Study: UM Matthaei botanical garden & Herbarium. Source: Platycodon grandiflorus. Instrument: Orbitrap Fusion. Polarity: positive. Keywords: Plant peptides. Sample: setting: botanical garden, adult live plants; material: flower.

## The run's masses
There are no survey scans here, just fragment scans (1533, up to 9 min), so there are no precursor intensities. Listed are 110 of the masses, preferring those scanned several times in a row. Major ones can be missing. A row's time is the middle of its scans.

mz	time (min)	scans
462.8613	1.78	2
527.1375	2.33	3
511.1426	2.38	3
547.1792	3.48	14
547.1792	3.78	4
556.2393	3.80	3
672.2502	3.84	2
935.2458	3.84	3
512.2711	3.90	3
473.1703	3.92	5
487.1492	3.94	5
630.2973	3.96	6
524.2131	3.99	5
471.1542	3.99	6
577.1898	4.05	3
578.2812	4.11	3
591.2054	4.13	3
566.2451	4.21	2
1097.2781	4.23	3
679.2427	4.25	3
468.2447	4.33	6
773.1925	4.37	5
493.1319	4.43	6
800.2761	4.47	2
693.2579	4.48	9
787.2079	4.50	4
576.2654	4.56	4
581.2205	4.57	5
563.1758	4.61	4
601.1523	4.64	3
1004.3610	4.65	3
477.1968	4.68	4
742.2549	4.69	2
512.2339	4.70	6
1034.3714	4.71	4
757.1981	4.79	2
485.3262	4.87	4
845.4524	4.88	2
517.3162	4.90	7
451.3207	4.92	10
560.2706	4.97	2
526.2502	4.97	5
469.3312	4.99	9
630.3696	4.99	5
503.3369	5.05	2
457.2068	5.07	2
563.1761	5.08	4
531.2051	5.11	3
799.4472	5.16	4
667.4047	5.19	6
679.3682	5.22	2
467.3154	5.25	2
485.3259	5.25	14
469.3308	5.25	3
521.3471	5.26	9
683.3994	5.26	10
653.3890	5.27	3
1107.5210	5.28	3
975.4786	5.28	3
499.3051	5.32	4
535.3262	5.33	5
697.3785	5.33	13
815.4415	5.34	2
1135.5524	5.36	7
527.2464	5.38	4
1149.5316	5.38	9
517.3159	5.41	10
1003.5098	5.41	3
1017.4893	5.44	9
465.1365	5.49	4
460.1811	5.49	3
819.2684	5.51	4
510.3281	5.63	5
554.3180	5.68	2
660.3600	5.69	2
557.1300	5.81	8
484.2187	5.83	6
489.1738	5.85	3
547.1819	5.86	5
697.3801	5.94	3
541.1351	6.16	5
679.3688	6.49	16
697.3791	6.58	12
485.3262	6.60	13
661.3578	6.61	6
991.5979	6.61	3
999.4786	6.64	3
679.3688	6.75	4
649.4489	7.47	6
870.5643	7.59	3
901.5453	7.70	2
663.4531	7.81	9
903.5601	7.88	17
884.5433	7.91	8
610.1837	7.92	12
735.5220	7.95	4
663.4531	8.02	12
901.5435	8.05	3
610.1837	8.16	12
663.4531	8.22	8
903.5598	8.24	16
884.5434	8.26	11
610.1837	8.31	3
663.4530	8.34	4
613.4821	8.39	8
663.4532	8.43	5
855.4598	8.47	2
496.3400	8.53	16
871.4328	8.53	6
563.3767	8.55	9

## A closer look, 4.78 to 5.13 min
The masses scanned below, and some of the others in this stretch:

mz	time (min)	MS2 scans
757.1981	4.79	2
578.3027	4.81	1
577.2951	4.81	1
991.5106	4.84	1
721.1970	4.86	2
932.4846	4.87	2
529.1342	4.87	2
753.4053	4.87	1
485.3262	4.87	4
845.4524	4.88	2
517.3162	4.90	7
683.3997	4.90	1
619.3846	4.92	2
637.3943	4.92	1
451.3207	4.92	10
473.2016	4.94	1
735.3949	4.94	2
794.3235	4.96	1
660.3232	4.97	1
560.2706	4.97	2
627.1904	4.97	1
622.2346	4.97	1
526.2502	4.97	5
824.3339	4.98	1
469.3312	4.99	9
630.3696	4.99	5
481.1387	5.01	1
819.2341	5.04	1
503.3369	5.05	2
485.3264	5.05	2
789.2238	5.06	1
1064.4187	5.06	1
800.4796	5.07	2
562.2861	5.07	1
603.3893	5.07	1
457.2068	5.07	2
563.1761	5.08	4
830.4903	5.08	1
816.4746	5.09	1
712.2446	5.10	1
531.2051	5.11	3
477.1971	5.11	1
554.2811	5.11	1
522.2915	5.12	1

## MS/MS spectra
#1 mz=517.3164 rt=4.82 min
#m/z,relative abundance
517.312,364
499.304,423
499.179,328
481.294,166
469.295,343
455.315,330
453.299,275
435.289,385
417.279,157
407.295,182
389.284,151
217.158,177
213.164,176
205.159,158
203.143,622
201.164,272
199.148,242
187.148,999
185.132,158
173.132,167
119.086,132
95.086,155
Likely formula C30H44O7 ([M+H]+, ion C30H45O7+).
Peak assignments: 517.312 C30H45O7+ (precursor); 499.304 C30H43O6+ (loss of H2O); 481.294 C30H41O5+ (loss of 2 H2O); 469.295 C29H41O5+ (loss of CH4O2); 455.315 C29H43O4+ (loss of CH2O3); 453.299 C29H41O4+ (loss of CH2O2 + H2O); 435.289 C29H39O3+; 417.279 C29H37O2+; 407.295 C28H39O2+ (loss of C2H6O5); 389.284 C28H37O+; 217.158 C15H21O+; 213.164 C16H21+; 205.159 C14H21O+; 203.143 C14H19O+; 201.164 C15H21+; 199.148 C15H19+; 187.148 C14H19+; 185.132 C14H17+; 173.132 C13H17+; 119.086 C9H11+; 95.086 C7H11+

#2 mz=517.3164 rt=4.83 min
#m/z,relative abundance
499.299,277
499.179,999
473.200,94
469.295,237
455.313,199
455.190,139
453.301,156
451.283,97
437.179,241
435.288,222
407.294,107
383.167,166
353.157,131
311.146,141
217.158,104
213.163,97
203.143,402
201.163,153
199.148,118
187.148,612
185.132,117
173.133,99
Likely formula C30H44O7 ([M+H]+, ion C30H45O7+).
Peak assignments: 469.295 C29H41O5+ (loss of CH4O2); 455.313 C29H43O4+ (loss of CH2O3); 453.301 C29H41O4+ (loss of CH2O2 + H2O); 451.283 C29H39O4+; 435.288 C29H39O3+; 407.294 C28H39O2+ (loss of C2H6O5); 217.158 C15H21O+; 213.163 C16H21+; 203.143 C14H19O+; 201.163 C15H21+; 199.148 C15H19+; 187.148 C14H19+; 185.132 C14H17+; 173.133 C13H17+

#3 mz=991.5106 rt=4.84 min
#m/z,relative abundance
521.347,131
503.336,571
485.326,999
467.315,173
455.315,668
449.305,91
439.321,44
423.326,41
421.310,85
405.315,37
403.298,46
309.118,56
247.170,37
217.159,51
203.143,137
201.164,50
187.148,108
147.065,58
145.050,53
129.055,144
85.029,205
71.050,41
Likely formula C48H78O21 ([M+H]+, ion C48H79O21+). Class: Prenol lipids.
Peak assignments: 503.336 C30H47O6+; 485.326 C30H45O5+; 467.315 C30H43O4+; 455.315 C29H43O4+; 449.305 C30H41O3+; 439.321 C29H43O3+; 423.326 C29H43O2+; 421.310 C29H41O2+; 403.298 C29H39O+; 309.118 C12H21O9+; 217.159 C15H21O+; 203.143 C14H19O+; 201.164 C15H21+; 187.148 C14H19+; 147.065 C6H11O4+; 145.050 C6H9O4+; 129.055 C6H9O3+; 85.029 C4H5O2+; 71.050 C4H7O+

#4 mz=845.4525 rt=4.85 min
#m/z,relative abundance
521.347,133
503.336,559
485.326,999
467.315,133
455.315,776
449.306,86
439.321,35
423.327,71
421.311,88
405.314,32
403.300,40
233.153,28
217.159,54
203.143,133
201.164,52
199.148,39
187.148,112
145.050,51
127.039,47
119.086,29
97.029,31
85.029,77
Likely formula C42H68O17 ([M+H]+, ion C42H69O17+). Class: Prenol lipids.
Chance of each structure for C42H68O17 [M+H]+: Platycoside K, CC1(C)CCC2(C(=O)O)C(O)CC3(C)C(=CCC4C5(C)CC(O)C(OC6OC(CO)C(O)C(OC7OC(CO)C(O)C(O)C7O)C6O)C(CO)(CO)C5CCC43C)C2C1 (0.24); CC1(C)CCC2(C(=O)O)C(O)CC3(C)C(=CCC4C5(C)CC(O)C(OC6OC(CO)C(O)C(O)C6OC6OC(CO)C(O)C(O)C6O)C(CO)(CO)C5CCC43C)C2C1 (0.07); other (0.69)
Peak assignments: 521.347 C30H49O7+; 503.336 C30H47O6+; 485.326 C30H45O5+; 467.315 C30H43O4+; 455.315 C29H43O4+; 449.306 C30H41O3+; 423.327 C29H43O2+; 421.311 C29H41O2+; 403.300 C29H39O+; 217.159 C15H21O+; 203.143 C14H19O+; 201.164 C15H21+; 187.148 C14H19+; 145.050 C6H9O4+; 127.039 C6H7O3+; 85.029 C4H5O2+

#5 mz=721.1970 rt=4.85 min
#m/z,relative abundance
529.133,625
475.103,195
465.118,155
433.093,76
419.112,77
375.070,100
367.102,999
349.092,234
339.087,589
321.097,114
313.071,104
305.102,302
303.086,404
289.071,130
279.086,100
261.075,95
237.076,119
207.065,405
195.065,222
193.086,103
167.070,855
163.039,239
Likely formula C33H36O18 ([M+H]+, ion C33H37O18+).
Peak assignments: 529.133 C26H25O12+ (loss of C7H12O6); 465.118 C25H21O9+; 433.093 C24H17O8+; 419.112 C24H19O7+; 375.070 C18H15O9+; 367.102 C17H19O9+; 349.092 C17H17O8+; 339.087 C19H15O6+; 321.097 C16H17O7+; 313.071 C17H13O6+; 305.102 C16H17O6+; 303.086 C16H15O6+; 289.071 C15H13O6+; 279.086 C14H15O6+; 261.075 C14H13O5+; 237.076 C12H13O5+; 207.065 C11H11O4+; 195.065 C10H11O4+; 193.086 C11H13O3+; 167.070 C9H11O3+; 163.039 C9H7O3+

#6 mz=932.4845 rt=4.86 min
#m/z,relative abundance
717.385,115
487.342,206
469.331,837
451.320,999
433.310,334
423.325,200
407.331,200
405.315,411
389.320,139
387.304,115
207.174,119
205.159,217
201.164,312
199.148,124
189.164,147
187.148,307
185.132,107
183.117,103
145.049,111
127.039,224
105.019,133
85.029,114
Likely formula C45H70O19 ([M+NH4]+, ion C45H74NO19+).
Peak assignments: 487.342 C30H47O5+; 469.331 C30H45O4+; 451.320 C30H43O3+; 433.310 C30H41O2+; 423.325 C29H43O2+; 407.331 C29H43O+; 405.315 C29H41O+; 389.320 C29H41+; 387.304 C29H39+; 207.174 C14H23O+; 205.159 C14H21O+; 201.164 C15H21+; 199.148 C15H19+; 189.164 C14H21+; 187.148 C14H19+; 185.132 C14H17+; 183.117 C14H15+; 145.049 C6H9O4+; 127.039 C6H7O3+; 105.019 C3H5O4+; 85.029 C4H5O2+

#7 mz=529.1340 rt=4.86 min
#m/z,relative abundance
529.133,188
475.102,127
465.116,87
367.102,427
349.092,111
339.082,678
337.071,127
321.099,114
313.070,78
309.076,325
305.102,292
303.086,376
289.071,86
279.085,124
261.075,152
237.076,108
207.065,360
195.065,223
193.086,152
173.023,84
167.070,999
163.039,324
Likely formula C26H24O12 ([M+H]+, ion C26H25O12+).
Peak assignments: 529.133 C26H25O12+ (precursor); 475.102 C26H19O9+ (loss of 3 H2O); 465.116 C25H21O9+ (loss of CH2O2 + H2O); 367.102 C17H19O9+ (loss of C9H6O3); 349.092 C17H17O8+ (loss of C9H8O4); 337.071 C19H13O6+ (loss of C7H12O6); 313.070 C17H13O6+; 309.076 C18H13O5+; 305.102 C16H17O6+; 303.086 C16H15O6+; 289.071 C15H13O6+; 279.085 C14H15O6+; 261.075 C14H13O5+; 237.076 C12H13O5+; 207.065 C11H11O4+; 195.065 C10H11O4+; 193.086 C11H13O3+; 167.070 C9H11O3+; 163.039 C9H7O3+

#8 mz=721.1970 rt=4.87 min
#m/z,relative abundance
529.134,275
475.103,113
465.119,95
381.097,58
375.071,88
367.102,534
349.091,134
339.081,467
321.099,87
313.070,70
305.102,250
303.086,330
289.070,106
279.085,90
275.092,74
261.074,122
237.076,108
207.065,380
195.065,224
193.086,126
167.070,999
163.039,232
Likely formula C33H36O18 ([M+H]+, ion C33H37O18+).
Peak assignments: 529.134 C26H25O12+ (loss of C7H12O6); 465.119 C25H21O9+; 381.097 C21H17O7+; 375.071 C18H15O9+; 367.102 C17H19O9+; 349.091 C17H17O8+; 313.070 C17H13O6+; 305.102 C16H17O6+; 303.086 C16H15O6+; 289.070 C15H13O6+; 279.085 C14H15O6+; 275.092 C15H15O5+; 261.074 C14H13O5+; 237.076 C12H13O5+; 207.065 C11H11O4+; 195.065 C10H11O4+; 193.086 C11H13O3+; 167.070 C9H11O3+; 163.039 C9H7O3+

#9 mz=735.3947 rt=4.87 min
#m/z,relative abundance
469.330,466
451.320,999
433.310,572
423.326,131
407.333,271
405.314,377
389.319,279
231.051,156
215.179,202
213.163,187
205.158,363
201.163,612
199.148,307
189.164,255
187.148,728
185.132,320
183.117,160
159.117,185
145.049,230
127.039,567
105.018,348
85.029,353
Composition C39H59O13+; not identified further.
Peak assignments: 469.330 C30H45O4+; 451.320 C30H43O3+; 433.310 C30H41O2+; 423.326 C29H43O2+; 407.333 C29H43O+; 405.314 C29H41O+; 389.319 C29H41+; 231.051 C9H11O7+; 215.179 C16H23+; 213.163 C16H21+; 205.158 C14H21O+; 201.163 C15H21+; 199.148 C15H19+; 189.164 C14H21+; 187.148 C14H19+; 185.132 C14H17+; 183.117 C14H15+; 159.117 C12H15+; 145.049 C6H9O4+; 127.039 C6H7O3+; 105.018 C3H5O4+; 85.029 C4H5O2+

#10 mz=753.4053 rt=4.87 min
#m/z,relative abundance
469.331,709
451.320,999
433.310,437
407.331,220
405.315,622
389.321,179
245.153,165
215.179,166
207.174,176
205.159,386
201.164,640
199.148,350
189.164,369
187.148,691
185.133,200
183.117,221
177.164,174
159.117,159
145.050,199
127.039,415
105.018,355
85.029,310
Likely formula C39H60O14 ([M+H]+, ion C39H61O14+).
Peak assignments: 469.331 C30H45O4+; 451.320 C30H43O3+; 433.310 C30H41O2+; 407.331 C29H43O+; 405.315 C29H41O+; 389.321 C29H41+; 245.153 C16H21O2+; 215.179 C16H23+; 207.174 C14H23O+; 205.159 C14H21O+; 201.164 C15H21+; 199.148 C15H19+; 189.164 C14H21+; 187.148 C14H19+; 185.133 C14H17+; 183.117 C14H15+; 177.164 C13H21+; 159.117 C12H15+; 145.050 C6H9O4+; 127.039 C6H7O3+; 105.018 C3H5O4+; 85.029 C4H5O2+

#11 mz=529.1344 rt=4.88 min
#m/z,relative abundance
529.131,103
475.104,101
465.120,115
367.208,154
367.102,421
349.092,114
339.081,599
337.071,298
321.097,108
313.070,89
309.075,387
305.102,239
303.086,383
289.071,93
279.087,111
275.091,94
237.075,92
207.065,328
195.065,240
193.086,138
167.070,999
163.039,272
Likely formula C26H24O12 ([M+H]+, ion C26H25O12+).
Peak assignments: 529.131 C26H25O12+ (precursor); 475.104 C26H19O9+ (loss of 3 H2O); 465.120 C25H21O9+ (loss of CH2O2 + H2O); 367.102 C17H19O9+ (loss of C9H6O3); 349.092 C17H17O8+ (loss of C9H8O4); 337.071 C19H13O6+ (loss of C7H12O6); 321.097 C16H17O7+; 313.070 C17H13O6+; 309.075 C18H13O5+; 305.102 C16H17O6+; 303.086 C16H15O6+; 289.071 C15H13O6+; 279.087 C14H15O6+; 275.091 C15H15O5+; 237.075 C12H13O5+; 207.065 C11H11O4+; 195.065 C10H11O4+; 193.086 C11H13O3+; 167.070 C9H11O3+; 163.039 C9H7O3+

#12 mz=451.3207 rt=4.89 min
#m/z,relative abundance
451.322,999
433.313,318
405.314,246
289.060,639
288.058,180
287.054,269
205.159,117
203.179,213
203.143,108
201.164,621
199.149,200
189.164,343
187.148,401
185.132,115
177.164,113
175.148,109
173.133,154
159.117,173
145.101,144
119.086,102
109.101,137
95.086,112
Composition C30H43O3+; not identified further. Class: Prenol lipids.
Peak assignments: 451.322 C30H43O3+ (precursor); 405.314 C29H41O+ (loss of CH2O2); 205.159 C14H21O+; 203.179 C15H23+; 203.143 C14H19O+; 201.164 C15H21+; 199.149 C15H19+; 189.164 C14H21+; 187.148 C14H19+; 185.132 C14H17+; 177.164 C13H21+; 175.148 C13H19+; 173.133 C13H17+; 159.117 C12H15+; 145.101 C11H13+; 119.086 C9H11+; 109.101 C8H13+; 95.086 C7H11+

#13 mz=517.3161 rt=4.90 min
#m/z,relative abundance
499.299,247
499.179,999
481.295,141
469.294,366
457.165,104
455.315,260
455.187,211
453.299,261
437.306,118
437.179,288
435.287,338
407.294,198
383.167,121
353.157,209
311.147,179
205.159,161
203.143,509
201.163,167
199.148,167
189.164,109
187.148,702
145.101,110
Likely formula C30H44O7 ([M+H]+, ion C30H45O7+).
Peak assignments: 481.295 C30H41O5+ (loss of 2 H2O); 469.294 C29H41O5+ (loss of CH4O2); 455.315 C29H43O4+ (loss of CH2O3); 453.299 C29H41O4+ (loss of CH2O2 + H2O); 437.306 C29H41O3+ (loss of CH4O4); 435.287 C29H39O3+; 407.294 C28H39O2+ (loss of C2H6O5); 205.159 C14H21O+; 203.143 C14H19O+; 201.163 C15H21+; 199.148 C15H19+; 189.164 C14H21+; 187.148 C14H19+; 145.101 C11H13+

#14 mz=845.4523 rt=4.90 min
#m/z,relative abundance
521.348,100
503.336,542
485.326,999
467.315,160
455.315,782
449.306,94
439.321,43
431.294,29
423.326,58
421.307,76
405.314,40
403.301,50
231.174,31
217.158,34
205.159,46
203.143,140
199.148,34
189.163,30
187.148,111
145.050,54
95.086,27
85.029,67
Likely formula C42H68O17 ([M+H]+, ion C42H69O17+). Class: Prenol lipids.
Chance of each structure for C42H68O17 [M+H]+: Platycoside K, CC1(C)CCC2(C(=O)O)C(O)CC3(C)C(=CCC4C5(C)CC(O)C(OC6OC(CO)C(O)C(OC7OC(CO)C(O)C(O)C7O)C6O)C(CO)(CO)C5CCC43C)C2C1 (0.24); CC1(C)CCC2(C(=O)O)C(O)CC3(C)C(=CCC4C5(C)CC(O)C(OC6OC(CO)C(O)C(O)C6OC6OC(CO)C(O)C(O)C6O)C(CO)(CO)C5CCC43C)C2C1 (0.07); other (0.69)
Peak assignments: 521.348 C30H49O7+; 503.336 C30H47O6+; 485.326 C30H45O5+; 467.315 C30H43O4+; 455.315 C29H43O4+; 449.306 C30H41O3+; 439.321 C29H43O3+; 423.326 C29H43O2+; 403.301 C29H39O+; 205.159 C14H21O+; 203.143 C14H19O+; 187.148 C14H19+; 145.050 C6H9O4+; 85.029 C4H5O2+

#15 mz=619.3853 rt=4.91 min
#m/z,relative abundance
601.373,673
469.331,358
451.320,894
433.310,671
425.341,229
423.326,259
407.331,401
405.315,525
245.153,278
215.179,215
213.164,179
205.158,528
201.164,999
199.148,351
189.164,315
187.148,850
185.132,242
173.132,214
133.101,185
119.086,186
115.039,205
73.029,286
Likely formula C35H54O9 ([M+H]+, ion C35H55O9+).
Peak assignments: 601.373 C35H53O8+ (loss of H2O); 469.331 C30H45O4+ (loss of C5H10O5); 451.320 C30H43O3+ (loss of C5H12O6); 425.341 C29H45O2+ (loss of C6H10O7); 423.326 C29H43O2+ (loss of C6H12O7); 407.331 C29H43O+; 405.315 C29H41O+; 245.153 C16H21O2+; 215.179 C16H23+; 213.164 C16H21+; 205.158 C14H21O+; 201.164 C15H21+; 199.148 C15H19+; 189.164 C14H21+; 187.148 C14H19+; 185.132 C14H17+; 173.132 C13H17+; 133.101 C10H13+; 119.086 C9H11+; 115.039 C5H7O3+; 73.029 C3H5O2+

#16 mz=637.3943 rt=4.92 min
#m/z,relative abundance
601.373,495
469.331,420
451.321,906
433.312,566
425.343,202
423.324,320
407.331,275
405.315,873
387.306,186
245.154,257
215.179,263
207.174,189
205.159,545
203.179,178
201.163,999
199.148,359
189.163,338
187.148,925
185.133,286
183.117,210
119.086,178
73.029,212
Likely formula C35H56O10 ([M+H]+, ion C35H57O10+).
Peak assignments: 601.373 C35H53O8+ (loss of 2 H2O); 469.331 C30H45O4+ (loss of C5H12O6); 425.343 C29H45O2+; 423.324 C29H43O2+; 407.331 C29H43O+; 245.154 C16H21O2+; 215.179 C16H23+; 207.174 C14H23O+; 205.159 C14H21O+; 203.179 C15H23+; 201.163 C15H21+; 199.148 C15H19+; 189.163 C14H21+; 187.148 C14H19+; 185.133 C14H17+; 183.117 C14H15+; 119.086 C9H11+; 73.029 C3H5O2+

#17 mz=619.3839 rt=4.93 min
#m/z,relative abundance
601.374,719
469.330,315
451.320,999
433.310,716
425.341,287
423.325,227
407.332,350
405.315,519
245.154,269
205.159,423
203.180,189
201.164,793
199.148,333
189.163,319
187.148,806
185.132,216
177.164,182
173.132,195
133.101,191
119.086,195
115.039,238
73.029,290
Comes out with scan 16, and the two masses fit one molecule, C35H56O10, as [M+H]+ there and [M+H-H2O]+ here. The ion is then C35H55O9+.
Peak assignments: 601.374 C35H53O8+ (loss of H2O); 469.330 C30H45O4+ (loss of C5H10O5); 451.320 C30H43O3+ (loss of C5H12O6); 425.341 C29H45O2+ (loss of C6H10O7); 423.325 C29H43O2+ (loss of C6H12O7); 407.332 C29H43O+; 405.315 C29H41O+; 245.154 C16H21O2+; 205.159 C14H21O+; 203.180 C15H23+; 201.164 C15H21+; 199.148 C15H19+; 189.163 C14H21+; 187.148 C14H19+; 185.132 C14H17+; 177.164 C13H21+; 173.132 C13H17+; 133.101 C10H13+; 119.086 C9H11+; 115.039 C5H7O3+; 73.029 C3H5O2+

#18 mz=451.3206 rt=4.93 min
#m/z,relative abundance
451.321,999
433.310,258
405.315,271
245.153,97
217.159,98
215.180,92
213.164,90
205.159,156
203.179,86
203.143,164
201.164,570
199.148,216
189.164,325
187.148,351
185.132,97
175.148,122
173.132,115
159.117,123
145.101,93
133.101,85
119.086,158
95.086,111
Composition C30H43O3+; not identified further. Class: Prenol lipids.
Peak assignments: 451.321 C30H43O3+ (precursor); 433.310 C30H41O2+ (loss of H2O); 405.315 C29H41O+ (loss of CH2O2); 245.153 C16H21O2+; 217.159 C15H21O+; 215.180 C16H23+; 213.164 C16H21+; 205.159 C14H21O+; 203.179 C15H23+; 203.143 C14H19O+; 201.164 C15H21+; 199.148 C15H19+; 189.164 C14H21+; 187.148 C14H19+; 185.132 C14H17+; 175.148 C13H19+; 173.132 C13H17+; 159.117 C12H15+; 145.101 C11H13+; 133.101 C10H13+; 119.086 C9H11+; 95.086 C7H11+

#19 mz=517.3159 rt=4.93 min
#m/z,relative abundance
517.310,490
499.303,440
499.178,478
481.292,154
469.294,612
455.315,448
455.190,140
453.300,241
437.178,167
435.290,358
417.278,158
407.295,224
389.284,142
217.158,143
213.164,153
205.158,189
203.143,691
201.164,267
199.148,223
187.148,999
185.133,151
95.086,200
Composition C30H45O7+; not identified further.
Peak assignments: 517.310 C30H45O7+ (precursor); 499.303 C30H43O6+ (loss of H2O); 469.294 C29H41O5+ (loss of CH4O2); 455.315 C29H43O4+ (loss of CH2O3); 453.300 C29H41O4+ (loss of CH2O2 + H2O); 435.290 C29H39O3+; 417.278 C29H37O2+; 407.295 C28H39O2+ (loss of C2H6O5); 389.284 C28H37O+; 217.158 C15H21O+; 213.164 C16H21+; 205.158 C14H21O+; 203.143 C14H19O+; 201.164 C15H21+; 199.148 C15H19+; 187.148 C14H19+; 185.133 C14H17+; 95.086 C7H11+

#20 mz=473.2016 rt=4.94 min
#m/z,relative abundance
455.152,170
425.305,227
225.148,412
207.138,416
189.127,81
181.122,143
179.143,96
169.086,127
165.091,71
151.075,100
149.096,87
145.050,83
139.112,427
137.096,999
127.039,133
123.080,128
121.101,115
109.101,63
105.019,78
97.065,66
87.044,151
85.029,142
Likely formula C22H32O11 ([M+H]+, ion C22H33O11+).
Chance of each structure for C22H32O11 [M+H]+: CC1=CC(=O)CC(C)(C)C1C1OC1C(C)OC1OC(COC(=O)CC(=O)O)C(O)C(O)C1O (in silico) (0.13); other (0.87)
Peak assignments: 225.148 C13H21O3+; 207.138 C13H19O2+; 189.127 C13H17O+; 181.122 C11H17O2+; 179.143 C12H19O+; 169.086 C9H13O3+; 165.091 C10H13O2+; 151.075 C9H11O2+; 149.096 C10H13O+; 145.050 C6H9O4+; 139.112 C9H15O+; 137.096 C9H13O+; 127.039 C6H7O3+; 123.080 C8H11O+; 121.101 C9H13+; 109.101 C8H13+; 105.019 C3H5O4+; 97.065 C6H9O+; 87.044 C4H7O2+; 85.029 C4H5O2+

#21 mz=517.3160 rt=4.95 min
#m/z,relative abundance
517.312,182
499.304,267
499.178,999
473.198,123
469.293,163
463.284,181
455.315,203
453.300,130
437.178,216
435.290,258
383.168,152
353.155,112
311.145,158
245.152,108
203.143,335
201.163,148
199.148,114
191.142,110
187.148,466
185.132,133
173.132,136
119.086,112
Likely formula C30H44O7 ([M+H]+, ion C30H45O7+).
Peak assignments: 517.312 C30H45O7+ (precursor); 499.304 C30H43O6+ (loss of H2O); 469.293 C29H41O5+ (loss of CH4O2); 463.284 C30H39O4+ (loss of 3 H2O); 455.315 C29H43O4+ (loss of CH2O3); 453.300 C29H41O4+ (loss of CH2O2 + H2O); 435.290 C29H39O3+; 203.143 C14H19O+; 201.163 C15H21+; 199.148 C15H19+; 191.142 C13H19O+; 187.148 C14H19+; 185.132 C14H17+; 173.132 C13H17+; 119.086 C9H11+

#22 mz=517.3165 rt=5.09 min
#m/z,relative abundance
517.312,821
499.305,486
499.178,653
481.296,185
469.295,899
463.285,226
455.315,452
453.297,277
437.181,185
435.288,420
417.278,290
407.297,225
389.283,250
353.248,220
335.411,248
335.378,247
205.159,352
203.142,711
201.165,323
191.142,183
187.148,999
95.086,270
Likely formula C30H44O7 ([M+H]+, ion C30H45O7+).
Peak assignments: 517.312 C30H45O7+ (precursor); 499.305 C30H43O6+ (loss of H2O); 481.296 C30H41O5+ (loss of 2 H2O); 469.295 C29H41O5+ (loss of CH4O2); 463.285 C30H39O4+ (loss of 3 H2O); 455.315 C29H43O4+ (loss of CH2O3); 435.288 C29H39O3+; 417.278 C29H37O2+; 389.283 C28H37O+; 353.248 C24H33O2+ (loss of C6H12O5); 205.159 C14H21O+; 203.142 C14H19O+; 201.165 C15H21+; 191.142 C13H19O+; 187.148 C14H19+; 95.086 C7H11+

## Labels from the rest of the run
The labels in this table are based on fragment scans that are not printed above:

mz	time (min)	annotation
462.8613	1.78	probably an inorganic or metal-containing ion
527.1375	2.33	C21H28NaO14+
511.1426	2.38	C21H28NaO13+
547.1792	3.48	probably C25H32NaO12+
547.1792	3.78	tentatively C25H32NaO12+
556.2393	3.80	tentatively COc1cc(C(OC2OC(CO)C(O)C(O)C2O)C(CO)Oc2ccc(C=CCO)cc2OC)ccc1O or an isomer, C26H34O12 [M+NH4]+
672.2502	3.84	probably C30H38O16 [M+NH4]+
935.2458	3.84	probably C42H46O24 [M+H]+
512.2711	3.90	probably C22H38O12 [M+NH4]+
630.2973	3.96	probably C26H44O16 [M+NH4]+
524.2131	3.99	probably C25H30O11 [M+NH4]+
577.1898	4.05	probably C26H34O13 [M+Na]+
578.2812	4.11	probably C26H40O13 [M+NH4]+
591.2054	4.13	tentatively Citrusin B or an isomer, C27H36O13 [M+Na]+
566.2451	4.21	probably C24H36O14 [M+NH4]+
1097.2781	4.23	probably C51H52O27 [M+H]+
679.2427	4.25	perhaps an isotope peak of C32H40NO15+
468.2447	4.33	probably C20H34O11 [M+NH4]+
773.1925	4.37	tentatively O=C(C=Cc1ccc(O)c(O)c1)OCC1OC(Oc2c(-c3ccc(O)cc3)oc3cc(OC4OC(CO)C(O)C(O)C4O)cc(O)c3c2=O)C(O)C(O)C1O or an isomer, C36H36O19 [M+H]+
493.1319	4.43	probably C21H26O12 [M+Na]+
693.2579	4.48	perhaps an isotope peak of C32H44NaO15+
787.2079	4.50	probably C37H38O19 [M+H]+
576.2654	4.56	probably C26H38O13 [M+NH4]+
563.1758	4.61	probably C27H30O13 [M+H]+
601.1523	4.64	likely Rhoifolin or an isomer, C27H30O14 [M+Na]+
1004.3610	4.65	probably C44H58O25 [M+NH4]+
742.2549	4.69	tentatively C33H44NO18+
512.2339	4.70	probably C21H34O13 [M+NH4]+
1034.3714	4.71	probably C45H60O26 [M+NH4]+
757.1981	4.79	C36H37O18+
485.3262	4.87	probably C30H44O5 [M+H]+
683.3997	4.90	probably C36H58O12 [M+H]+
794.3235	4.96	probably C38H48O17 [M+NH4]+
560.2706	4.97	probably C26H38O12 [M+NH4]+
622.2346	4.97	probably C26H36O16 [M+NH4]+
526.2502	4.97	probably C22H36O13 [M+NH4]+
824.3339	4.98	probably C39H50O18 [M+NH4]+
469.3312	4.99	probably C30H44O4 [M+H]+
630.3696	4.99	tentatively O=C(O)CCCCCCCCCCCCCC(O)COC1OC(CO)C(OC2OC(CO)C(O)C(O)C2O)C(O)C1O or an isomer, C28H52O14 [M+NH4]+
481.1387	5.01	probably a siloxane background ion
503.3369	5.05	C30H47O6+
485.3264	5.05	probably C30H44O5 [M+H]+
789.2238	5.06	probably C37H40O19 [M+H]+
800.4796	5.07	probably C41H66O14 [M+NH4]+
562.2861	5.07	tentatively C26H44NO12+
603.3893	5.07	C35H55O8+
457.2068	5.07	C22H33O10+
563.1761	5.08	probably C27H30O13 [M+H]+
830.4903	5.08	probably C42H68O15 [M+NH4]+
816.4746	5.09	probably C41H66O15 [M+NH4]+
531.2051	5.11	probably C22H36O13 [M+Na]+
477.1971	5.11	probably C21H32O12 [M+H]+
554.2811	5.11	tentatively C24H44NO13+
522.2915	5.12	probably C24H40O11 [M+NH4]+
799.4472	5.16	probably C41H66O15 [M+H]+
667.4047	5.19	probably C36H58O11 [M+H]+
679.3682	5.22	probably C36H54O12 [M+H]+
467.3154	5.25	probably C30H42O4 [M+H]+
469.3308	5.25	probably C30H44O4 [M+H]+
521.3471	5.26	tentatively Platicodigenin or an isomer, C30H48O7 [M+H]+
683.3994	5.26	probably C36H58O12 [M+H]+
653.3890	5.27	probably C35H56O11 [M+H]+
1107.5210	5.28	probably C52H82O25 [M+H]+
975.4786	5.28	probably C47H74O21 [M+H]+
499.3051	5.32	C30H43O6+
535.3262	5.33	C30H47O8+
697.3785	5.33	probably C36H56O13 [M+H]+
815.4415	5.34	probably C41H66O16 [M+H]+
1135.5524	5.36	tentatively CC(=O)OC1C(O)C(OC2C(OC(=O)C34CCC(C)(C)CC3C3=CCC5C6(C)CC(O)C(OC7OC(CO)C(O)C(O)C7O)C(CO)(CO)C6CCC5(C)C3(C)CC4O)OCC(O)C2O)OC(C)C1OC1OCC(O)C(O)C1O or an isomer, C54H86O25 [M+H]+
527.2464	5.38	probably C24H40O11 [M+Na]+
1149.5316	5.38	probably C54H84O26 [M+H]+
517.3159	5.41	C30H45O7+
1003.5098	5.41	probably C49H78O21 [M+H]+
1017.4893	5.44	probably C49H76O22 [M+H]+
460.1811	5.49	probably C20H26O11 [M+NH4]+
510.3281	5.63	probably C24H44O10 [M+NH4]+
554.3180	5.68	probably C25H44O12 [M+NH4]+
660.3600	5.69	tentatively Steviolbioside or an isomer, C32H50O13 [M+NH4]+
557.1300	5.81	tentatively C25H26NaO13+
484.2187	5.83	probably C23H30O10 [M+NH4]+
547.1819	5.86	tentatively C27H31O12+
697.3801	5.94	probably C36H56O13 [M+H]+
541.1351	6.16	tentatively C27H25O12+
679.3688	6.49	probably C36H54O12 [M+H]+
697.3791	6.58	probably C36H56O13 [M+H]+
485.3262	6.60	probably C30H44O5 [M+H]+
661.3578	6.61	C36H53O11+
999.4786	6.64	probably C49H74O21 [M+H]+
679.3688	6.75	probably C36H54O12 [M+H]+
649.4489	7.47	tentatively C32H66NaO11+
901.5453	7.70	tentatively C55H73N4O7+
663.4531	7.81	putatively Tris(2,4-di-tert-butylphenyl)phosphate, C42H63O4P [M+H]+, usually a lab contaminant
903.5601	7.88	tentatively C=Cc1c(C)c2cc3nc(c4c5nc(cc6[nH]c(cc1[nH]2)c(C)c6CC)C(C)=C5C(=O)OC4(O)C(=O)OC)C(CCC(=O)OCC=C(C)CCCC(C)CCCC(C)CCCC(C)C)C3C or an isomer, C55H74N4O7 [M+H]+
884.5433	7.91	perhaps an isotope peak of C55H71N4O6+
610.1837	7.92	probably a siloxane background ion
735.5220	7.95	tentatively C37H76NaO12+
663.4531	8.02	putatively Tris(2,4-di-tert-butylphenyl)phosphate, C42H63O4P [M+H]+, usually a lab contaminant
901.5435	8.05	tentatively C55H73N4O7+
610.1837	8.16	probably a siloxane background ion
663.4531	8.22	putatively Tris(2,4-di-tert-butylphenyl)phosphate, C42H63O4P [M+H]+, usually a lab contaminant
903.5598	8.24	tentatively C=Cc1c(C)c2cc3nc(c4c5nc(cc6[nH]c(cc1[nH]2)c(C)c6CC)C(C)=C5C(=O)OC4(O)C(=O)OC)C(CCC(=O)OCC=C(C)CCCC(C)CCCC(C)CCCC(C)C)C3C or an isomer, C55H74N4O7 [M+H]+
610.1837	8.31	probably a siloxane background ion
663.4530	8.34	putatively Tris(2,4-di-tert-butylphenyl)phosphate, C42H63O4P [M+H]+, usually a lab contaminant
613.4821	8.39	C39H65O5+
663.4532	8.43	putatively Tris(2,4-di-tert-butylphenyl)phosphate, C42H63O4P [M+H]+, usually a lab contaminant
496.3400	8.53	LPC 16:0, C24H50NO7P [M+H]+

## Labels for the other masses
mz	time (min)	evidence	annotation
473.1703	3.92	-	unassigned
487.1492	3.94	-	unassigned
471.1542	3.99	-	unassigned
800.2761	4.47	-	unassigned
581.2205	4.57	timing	probably [M+Na]+ of the molecule that gives 576.2654 (C26H38O13)
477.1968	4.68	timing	probably [M+H-H2O]+ of the molecule that gives 512.2339 (C21H34O13)
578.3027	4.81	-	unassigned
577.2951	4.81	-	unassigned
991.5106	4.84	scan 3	probably C48H78O21 [M+H]+
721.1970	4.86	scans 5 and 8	probably C33H36O18 [M+H]+
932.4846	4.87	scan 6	probably C45H70O19 [M+NH4]+
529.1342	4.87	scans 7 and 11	probably C26H24O12 [M+H]+
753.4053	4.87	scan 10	probably C39H60O14 [M+H]+
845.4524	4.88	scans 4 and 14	probably C42H68O17 [M+H]+
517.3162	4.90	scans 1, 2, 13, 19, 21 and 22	probably C30H44O7 [M+H]+
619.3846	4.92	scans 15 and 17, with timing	probably [M+H-H2O]+ of the molecule that gives 637.3943 (C35H56O10)
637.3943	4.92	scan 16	probably C35H56O10 [M+H]+
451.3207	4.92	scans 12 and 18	C30H43O3+
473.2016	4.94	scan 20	probably C22H32O11 [M+H]+
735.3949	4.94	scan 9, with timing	probably [M+H-H2O]+ of the molecule that gives 753.4053 (C39H60O14)
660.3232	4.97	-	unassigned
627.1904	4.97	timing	probably [M+Na]+ of the molecule that gives 622.2346 (C26H36O16)
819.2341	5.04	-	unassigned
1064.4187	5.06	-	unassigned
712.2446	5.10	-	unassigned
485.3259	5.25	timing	probably [M+H-2H2O]+ of the molecule that gives 521.3471 (tentatively Platicodigenin or an isomer)
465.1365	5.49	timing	probably [M+Na]+ of the molecule that gives 460.1811 (C20H26O11)
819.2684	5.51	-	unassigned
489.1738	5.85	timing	probably [M+Na]+ of the molecule that gives 484.2187 (C23H30O10)
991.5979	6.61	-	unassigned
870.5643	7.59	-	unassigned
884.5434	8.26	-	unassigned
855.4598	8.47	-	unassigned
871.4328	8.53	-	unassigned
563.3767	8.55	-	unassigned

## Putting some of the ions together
- At 4.56 min, 2 masses probably come from one molecule, C26H38O13: 576.2654 [M+NH4]+ and 581.2205 [M+Na]+.
- At 4.70 min, 2 masses probably come from one molecule, C21H34O13: 512.2339 [M+NH4]+ and 477.1968 [M+H-H2O]+.
- At 4.87 min, 2 masses probably come from one molecule, C39H60O14: 753.4053 [M+H]+ and 735.3949 [M+H-H2O]+.
- At 4.92 min, 2 masses probably come from one molecule, C35H56O10: 637.3943 [M+H]+ and 619.3846 [M+H-H2O]+.
- At 4.97 min, 2 masses probably come from one molecule, C26H36O16: 622.2346 [M+NH4]+ and 627.1904 [M+Na]+.
- At 5.26 min, 2 masses probably come from one molecule, tentatively Platicodigenin or an isomer (C30H48O7): 521.3471 [M+H]+ and 485.3259 [M+H-2H2O]+.
- At 5.49 min, 2 masses probably come from one molecule, C20H26O11: 460.1811 [M+NH4]+ and 465.1365 [M+Na]+.
- At 5.83 min, 2 masses probably come from one molecule, C23H30O10: 484.2187 [M+NH4]+ and 489.1738 [M+Na]+.